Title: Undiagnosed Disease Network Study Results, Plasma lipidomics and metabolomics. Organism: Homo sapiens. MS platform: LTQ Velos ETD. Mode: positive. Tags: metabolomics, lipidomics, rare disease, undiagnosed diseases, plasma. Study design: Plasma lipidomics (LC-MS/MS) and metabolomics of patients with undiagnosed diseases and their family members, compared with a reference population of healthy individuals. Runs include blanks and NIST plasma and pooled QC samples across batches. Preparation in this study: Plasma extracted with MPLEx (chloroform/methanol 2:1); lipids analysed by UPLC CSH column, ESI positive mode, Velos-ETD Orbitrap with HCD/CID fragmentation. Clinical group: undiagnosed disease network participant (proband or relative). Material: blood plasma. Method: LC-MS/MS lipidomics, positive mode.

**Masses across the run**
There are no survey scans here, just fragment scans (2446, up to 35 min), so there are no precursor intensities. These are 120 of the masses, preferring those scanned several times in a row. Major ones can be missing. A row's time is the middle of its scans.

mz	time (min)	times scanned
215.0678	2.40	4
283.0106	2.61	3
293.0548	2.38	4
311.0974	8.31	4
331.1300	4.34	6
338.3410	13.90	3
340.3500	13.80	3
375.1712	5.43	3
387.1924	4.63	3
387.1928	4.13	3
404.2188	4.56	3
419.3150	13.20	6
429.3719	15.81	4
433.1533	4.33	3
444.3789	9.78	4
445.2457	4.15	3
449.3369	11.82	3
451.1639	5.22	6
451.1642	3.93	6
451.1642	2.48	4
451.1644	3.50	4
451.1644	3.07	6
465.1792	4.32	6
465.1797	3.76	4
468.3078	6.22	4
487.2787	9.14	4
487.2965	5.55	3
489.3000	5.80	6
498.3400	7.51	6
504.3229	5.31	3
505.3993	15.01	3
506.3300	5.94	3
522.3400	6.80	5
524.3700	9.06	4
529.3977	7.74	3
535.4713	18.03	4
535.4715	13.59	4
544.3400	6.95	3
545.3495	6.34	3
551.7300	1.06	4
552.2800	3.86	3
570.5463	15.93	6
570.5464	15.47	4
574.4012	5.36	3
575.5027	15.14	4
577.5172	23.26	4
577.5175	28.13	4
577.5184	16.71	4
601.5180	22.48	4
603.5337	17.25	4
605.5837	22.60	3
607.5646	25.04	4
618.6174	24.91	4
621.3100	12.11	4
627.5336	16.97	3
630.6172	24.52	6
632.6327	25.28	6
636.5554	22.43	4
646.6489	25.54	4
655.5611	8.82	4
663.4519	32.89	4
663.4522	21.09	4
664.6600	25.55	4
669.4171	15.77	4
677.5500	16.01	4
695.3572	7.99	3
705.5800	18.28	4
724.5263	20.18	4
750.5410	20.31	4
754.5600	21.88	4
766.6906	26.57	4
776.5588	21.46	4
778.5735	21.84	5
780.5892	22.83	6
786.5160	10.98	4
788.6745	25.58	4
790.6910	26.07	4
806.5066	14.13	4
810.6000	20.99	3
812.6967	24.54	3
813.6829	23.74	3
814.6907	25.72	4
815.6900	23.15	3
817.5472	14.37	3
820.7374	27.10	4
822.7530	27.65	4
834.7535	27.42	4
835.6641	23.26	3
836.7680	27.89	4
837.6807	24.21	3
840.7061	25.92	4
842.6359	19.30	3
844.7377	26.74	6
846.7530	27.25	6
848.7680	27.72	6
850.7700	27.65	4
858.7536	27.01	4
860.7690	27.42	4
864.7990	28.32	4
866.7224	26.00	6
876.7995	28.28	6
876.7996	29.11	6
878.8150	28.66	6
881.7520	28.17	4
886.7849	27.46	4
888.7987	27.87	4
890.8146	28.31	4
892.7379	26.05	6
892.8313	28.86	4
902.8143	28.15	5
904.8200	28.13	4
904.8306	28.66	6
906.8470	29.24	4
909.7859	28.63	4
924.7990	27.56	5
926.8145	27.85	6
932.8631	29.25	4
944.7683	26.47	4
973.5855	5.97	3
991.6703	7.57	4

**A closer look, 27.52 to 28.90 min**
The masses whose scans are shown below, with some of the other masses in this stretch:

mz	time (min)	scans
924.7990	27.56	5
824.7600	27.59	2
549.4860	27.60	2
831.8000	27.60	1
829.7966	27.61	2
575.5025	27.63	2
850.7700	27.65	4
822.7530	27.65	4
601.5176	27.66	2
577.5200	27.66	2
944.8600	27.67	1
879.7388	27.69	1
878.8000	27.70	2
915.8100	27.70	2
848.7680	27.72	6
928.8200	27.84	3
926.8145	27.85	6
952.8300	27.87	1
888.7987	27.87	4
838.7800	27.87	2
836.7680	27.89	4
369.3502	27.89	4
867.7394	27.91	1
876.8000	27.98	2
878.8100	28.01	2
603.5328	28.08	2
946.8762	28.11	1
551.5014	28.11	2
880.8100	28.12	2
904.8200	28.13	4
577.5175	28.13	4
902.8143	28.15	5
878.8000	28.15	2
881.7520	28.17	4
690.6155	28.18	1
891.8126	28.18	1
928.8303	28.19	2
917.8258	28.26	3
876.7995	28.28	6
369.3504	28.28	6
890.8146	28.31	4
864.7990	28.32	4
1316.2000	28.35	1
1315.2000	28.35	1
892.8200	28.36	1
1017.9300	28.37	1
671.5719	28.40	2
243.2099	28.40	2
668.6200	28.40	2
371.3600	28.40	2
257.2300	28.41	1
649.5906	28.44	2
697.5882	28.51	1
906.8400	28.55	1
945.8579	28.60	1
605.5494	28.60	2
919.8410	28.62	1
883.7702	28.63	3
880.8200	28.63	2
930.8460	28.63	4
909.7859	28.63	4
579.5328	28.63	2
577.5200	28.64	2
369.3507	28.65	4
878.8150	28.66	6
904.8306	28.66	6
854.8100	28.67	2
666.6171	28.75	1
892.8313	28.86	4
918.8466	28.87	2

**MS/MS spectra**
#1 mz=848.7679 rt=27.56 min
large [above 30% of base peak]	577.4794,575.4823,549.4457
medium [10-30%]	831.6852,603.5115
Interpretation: Ion formula probably C53H102NO6+. A better scan would help confirm this. Some main peaks are unassigned, so the spectrum may be mixed.

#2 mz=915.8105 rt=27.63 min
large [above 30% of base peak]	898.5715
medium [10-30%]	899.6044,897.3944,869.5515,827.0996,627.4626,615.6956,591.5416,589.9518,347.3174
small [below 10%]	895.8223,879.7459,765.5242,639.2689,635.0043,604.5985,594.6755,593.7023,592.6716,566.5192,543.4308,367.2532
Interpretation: Ion formula probably C57H107N2O6+. This ion alone may not settle the call. Some main peaks are unassigned, so the spectrum may be mixed.

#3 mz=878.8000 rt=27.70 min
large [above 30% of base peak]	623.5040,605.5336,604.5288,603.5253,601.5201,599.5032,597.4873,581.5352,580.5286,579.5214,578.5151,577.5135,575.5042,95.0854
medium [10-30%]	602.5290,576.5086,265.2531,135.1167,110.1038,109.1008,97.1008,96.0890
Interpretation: Small ions: 135.1167 C10H15+, 109.1008 C8H13+, 97.1008 C7H13+, 95.0854 C7H11+. No confident formula. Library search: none.

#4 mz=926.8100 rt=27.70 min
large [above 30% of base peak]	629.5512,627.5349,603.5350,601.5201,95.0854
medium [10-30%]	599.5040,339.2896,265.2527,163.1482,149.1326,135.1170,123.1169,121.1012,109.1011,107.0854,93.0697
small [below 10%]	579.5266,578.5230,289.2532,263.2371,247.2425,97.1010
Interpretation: Ion formula probably C59H106NO6+. The selected precursor is its M+2 isotope peak. (p = 0.70)

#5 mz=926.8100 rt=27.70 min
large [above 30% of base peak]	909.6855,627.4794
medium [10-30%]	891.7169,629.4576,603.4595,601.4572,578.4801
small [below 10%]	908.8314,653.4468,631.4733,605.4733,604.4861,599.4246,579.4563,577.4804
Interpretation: Ion formula probably C59H106NO6+. The selected precursor is its M+2 isotope peak.

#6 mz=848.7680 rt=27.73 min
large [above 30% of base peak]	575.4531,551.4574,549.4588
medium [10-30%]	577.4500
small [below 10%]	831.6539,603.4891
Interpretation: The ion is C53H102NO6+. A better scan would help confirm this. Some main peaks are unassigned, so the spectrum may be mixed.

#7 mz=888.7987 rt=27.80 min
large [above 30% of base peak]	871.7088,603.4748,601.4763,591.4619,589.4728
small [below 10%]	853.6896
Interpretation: Ion formula probably C56H106NO6+. A better scan would help confirm this.

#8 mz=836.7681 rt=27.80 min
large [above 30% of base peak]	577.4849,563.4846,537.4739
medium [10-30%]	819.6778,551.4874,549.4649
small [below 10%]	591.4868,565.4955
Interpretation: Ion formula probably C52H102NO6+. Some main peaks are unassigned, so the spectrum may be mixed.

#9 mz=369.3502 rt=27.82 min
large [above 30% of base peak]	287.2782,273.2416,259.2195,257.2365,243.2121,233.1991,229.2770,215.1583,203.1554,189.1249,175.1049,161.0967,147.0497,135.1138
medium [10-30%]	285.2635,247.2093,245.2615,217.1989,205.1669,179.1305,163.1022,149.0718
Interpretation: Ion formula probably C27H45+. A better scan would help confirm this. Some main peaks are unassigned, so the spectrum may be mixed.

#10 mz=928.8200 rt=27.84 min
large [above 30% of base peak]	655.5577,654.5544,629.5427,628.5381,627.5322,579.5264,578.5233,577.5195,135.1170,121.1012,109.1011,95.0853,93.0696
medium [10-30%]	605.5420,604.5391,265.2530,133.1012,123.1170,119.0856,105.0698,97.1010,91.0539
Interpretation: The ion is C59H108NO6+. The selected precursor is its M+2 isotope peak.

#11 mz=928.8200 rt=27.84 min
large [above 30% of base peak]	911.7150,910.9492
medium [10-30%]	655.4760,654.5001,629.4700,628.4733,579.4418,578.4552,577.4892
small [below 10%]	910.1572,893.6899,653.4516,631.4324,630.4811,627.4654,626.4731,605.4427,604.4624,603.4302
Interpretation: Ion formula probably C59H108NO6+. The selected precursor is its M+2 isotope peak.

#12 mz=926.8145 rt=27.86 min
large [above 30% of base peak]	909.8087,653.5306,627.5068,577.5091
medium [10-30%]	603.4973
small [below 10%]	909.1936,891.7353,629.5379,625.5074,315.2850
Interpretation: Ion formula probably C59H108NO6+.

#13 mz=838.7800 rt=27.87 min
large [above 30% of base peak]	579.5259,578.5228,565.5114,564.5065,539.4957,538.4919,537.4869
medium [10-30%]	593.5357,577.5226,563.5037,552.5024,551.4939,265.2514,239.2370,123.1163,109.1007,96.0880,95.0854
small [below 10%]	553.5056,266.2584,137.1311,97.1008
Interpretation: Small ions: 123.1163 C9H15+, 109.1007 C8H13+, 97.1008 C7H13+, 95.0854 C7H11+. No confident formula. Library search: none.

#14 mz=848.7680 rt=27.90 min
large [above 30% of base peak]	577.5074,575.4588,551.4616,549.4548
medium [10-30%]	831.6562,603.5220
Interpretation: Ion formula probably C53H102NO6+.

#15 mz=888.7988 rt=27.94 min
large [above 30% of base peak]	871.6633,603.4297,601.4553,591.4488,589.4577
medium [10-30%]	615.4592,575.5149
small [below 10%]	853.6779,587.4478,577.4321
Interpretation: The ion is C56H106NO6+. A better scan would help confirm this. Some main peaks are unassigned, so the spectrum may be mixed.

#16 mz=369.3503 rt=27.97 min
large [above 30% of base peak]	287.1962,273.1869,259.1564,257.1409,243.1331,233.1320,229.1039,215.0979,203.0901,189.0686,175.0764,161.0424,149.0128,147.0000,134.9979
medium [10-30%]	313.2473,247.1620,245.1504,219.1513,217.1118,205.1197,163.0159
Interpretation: The ion is C27H45+. A better scan would help confirm this. Some main peaks are unassigned, so the spectrum may be mixed.

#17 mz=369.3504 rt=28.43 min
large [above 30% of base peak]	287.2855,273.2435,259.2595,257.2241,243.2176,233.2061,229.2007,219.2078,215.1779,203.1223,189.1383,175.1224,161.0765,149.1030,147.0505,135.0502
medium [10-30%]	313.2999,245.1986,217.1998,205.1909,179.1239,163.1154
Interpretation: Ion formula probably C27H45+. A better scan would help confirm this. Some main peaks are unassigned, so the spectrum may be mixed.

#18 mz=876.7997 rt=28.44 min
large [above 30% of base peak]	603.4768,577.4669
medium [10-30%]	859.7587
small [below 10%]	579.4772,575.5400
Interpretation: Ion formula probably C55H106NO6+. A better scan would help confirm this.

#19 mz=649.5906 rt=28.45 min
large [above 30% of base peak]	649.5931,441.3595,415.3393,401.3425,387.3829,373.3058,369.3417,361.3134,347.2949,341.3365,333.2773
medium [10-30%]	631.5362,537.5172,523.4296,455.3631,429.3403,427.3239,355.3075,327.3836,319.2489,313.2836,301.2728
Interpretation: Ion formula probably C45H77O2+. A better scan would help confirm this. Some main peaks are unassigned, so the spectrum may be mixed.

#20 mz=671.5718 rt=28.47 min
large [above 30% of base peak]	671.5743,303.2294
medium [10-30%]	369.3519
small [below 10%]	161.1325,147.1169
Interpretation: C45H76O2, [M+Na]+: CE 18:2 or an isomer (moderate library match). Double-bond position and branching are not determined. Belongs to cholesteryl ester.
Fragment ions: 161.1325 C12H17+ | 303.2294 C18H32NaO2+ | 369.3519 C27H45+ | 671.5743 precursor

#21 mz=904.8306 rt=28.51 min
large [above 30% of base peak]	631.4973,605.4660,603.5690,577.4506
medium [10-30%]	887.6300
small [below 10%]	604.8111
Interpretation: Ion formula probably C57H110NO6+. Some main peaks are unassigned, so the spectrum may be mixed.

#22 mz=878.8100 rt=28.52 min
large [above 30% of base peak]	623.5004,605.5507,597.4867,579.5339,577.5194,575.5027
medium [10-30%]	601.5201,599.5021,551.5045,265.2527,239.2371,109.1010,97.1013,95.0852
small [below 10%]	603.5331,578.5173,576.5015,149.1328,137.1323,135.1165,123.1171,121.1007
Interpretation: Small ions: 149.1328 C11H17+, 137.1323 C10H17+, 135.1165 C10H15+, 123.1171 C9H15+, 121.1007 C9H13+, 109.1010 C8H13+, 97.1013 C7H13+, 95.0852 C7H11+. No confident formula. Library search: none.

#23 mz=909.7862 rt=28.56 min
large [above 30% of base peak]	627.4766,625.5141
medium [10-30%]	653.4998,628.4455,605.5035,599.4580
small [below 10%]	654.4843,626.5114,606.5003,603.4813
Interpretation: The ion is C57H106NaO6+. A better scan would help confirm this.

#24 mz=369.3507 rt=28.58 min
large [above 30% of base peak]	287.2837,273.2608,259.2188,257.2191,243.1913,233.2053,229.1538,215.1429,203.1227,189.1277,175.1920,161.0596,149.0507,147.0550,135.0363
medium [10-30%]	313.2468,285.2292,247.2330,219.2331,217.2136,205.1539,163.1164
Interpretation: The ion is C27H45+. A better scan would help confirm this. Some main peaks are unassigned, so the spectrum may be mixed.

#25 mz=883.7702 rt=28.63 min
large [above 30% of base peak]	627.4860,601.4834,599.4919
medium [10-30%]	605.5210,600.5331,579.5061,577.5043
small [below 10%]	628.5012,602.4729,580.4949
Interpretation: Ion formula probably C55H104NaO6+. A better scan would help confirm this.

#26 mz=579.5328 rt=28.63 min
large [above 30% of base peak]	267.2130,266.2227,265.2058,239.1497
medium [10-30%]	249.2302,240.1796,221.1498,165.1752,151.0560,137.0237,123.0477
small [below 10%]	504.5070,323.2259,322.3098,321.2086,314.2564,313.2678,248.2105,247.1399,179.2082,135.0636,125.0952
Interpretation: The ion is C37H71O4+. A better scan would help confirm this.

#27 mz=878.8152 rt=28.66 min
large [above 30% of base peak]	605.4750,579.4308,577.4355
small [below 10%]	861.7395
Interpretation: The ion is C55H108NO6+. A better scan would help confirm this. Some main peaks are unassigned, so the spectrum may be mixed.

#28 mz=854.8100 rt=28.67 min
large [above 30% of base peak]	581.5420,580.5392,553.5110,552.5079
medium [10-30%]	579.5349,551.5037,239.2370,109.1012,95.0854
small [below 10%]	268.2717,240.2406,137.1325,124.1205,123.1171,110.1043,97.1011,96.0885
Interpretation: Small ions: 137.1325 C10H17+, 123.1171 C9H15+, 109.1012 C8H13+, 97.1011 C7H13+, 95.0854 C7H11+. No confident formula. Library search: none.

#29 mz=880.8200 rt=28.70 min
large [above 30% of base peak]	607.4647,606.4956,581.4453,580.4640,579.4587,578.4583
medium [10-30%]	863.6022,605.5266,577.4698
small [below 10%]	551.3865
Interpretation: Ion formula probably C55H108NO6+. The selected precursor is its M+2 isotope peak.

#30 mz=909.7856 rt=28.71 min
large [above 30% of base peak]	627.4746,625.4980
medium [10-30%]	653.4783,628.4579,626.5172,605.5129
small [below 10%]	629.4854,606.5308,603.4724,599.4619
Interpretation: The ion is C57H106NaO6+. A better scan would help confirm this. Some main peaks are unassigned, so the spectrum may be mixed.

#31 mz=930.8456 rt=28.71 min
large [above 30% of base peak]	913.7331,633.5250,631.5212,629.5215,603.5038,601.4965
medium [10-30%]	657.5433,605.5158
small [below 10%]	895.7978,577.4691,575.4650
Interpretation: The ion is C59H112NO6+. Some main peaks are unassigned, so the spectrum may be mixed.

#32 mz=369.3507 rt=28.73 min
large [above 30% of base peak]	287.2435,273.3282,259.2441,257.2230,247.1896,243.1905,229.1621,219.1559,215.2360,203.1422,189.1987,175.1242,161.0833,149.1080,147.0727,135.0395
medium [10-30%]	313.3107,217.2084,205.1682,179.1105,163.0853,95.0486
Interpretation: The ion is C27H45+. A better scan would help confirm this. Some main peaks are unassigned, so the spectrum may be mixed.

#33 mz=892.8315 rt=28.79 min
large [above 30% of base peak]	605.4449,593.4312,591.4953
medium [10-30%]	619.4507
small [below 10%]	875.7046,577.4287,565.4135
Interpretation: Ion formula probably C56H110NO6+. Some main peaks are unassigned, so the spectrum may be mixed.

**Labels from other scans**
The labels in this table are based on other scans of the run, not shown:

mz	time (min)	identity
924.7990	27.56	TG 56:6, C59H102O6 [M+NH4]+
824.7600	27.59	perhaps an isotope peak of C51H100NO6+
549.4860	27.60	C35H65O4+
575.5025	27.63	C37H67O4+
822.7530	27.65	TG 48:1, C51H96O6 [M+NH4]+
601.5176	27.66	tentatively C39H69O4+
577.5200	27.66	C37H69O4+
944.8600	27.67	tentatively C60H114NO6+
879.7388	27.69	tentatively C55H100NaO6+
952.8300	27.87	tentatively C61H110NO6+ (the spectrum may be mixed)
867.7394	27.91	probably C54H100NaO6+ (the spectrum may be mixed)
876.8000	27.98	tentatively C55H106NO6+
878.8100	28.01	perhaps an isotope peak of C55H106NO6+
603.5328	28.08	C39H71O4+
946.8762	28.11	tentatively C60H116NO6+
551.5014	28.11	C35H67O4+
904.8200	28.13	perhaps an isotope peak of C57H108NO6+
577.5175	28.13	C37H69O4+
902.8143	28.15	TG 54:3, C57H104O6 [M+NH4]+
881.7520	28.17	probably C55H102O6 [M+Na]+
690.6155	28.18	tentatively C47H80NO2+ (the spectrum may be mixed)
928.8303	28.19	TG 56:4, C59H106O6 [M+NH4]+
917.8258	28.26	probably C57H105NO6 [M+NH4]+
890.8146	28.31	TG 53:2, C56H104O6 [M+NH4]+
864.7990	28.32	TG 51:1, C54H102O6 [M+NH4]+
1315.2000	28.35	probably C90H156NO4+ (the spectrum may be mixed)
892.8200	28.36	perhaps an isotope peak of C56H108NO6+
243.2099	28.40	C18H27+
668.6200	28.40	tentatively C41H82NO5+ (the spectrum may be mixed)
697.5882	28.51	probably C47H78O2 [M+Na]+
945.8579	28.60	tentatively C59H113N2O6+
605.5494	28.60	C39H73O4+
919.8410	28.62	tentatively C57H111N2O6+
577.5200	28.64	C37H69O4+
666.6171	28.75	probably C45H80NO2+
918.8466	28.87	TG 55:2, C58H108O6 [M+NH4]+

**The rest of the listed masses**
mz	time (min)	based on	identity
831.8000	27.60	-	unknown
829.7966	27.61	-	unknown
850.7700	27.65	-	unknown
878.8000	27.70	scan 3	unknown
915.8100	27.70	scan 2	tentatively C57H107N2O6+ (the spectrum may be mixed)
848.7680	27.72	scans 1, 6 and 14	tentatively C53H102NO6+ (the spectrum may be mixed)
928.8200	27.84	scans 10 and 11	perhaps an isotope peak of C59H108NO6+
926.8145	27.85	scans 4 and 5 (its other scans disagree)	perhaps an isotope peak of C59H106NO6+
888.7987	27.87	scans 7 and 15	tentatively C56H106NO6+
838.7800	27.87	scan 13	unknown
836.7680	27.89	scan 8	tentatively C52H102NO6+ (the spectrum may be mixed)
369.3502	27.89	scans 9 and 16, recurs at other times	tentatively C27H45+ (the spectrum may be mixed) (perhaps background, or a peak's tail)
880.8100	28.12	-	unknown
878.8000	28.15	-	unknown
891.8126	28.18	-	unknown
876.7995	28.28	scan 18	tentatively C55H106NO6+
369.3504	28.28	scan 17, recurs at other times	tentatively C27H45+ (the spectrum may be mixed) (perhaps background, or a peak's tail)
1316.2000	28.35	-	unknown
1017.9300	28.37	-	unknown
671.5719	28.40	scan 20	tentatively CE 18:2 or an isomer, C45H76O2 [M+Na]+
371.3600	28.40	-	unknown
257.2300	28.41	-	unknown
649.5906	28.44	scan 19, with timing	probably [M+H]+ of the molecule that gives 671.5719 (tentatively CE 18:2 or an isomer)
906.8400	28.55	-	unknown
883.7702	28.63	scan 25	tentatively C55H104NaO6+
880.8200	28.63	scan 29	perhaps an isotope peak of C55H108NO6+
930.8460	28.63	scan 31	probably C59H112NO6+ (the spectrum may be mixed)
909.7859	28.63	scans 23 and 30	probably C57H106NaO6+
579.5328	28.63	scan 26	probably C37H71O4+
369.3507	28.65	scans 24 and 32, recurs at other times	probably C27H45+ (the spectrum may be mixed) (perhaps background, or a peak's tail)
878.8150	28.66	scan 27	probably C55H108NO6+ (the spectrum may be mixed)
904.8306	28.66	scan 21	tentatively C57H110NO6+ (the spectrum may be mixed)
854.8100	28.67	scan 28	unknown
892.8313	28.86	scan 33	tentatively C56H110NO6+ (the spectrum may be mixed)

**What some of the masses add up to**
- At 28.40 min, 2 masses probably come from one molecule, tentatively CE 18:2 or an isomer (C45H76O2): 671.5719 [M+Na]+ and 649.5906 [M+H]+.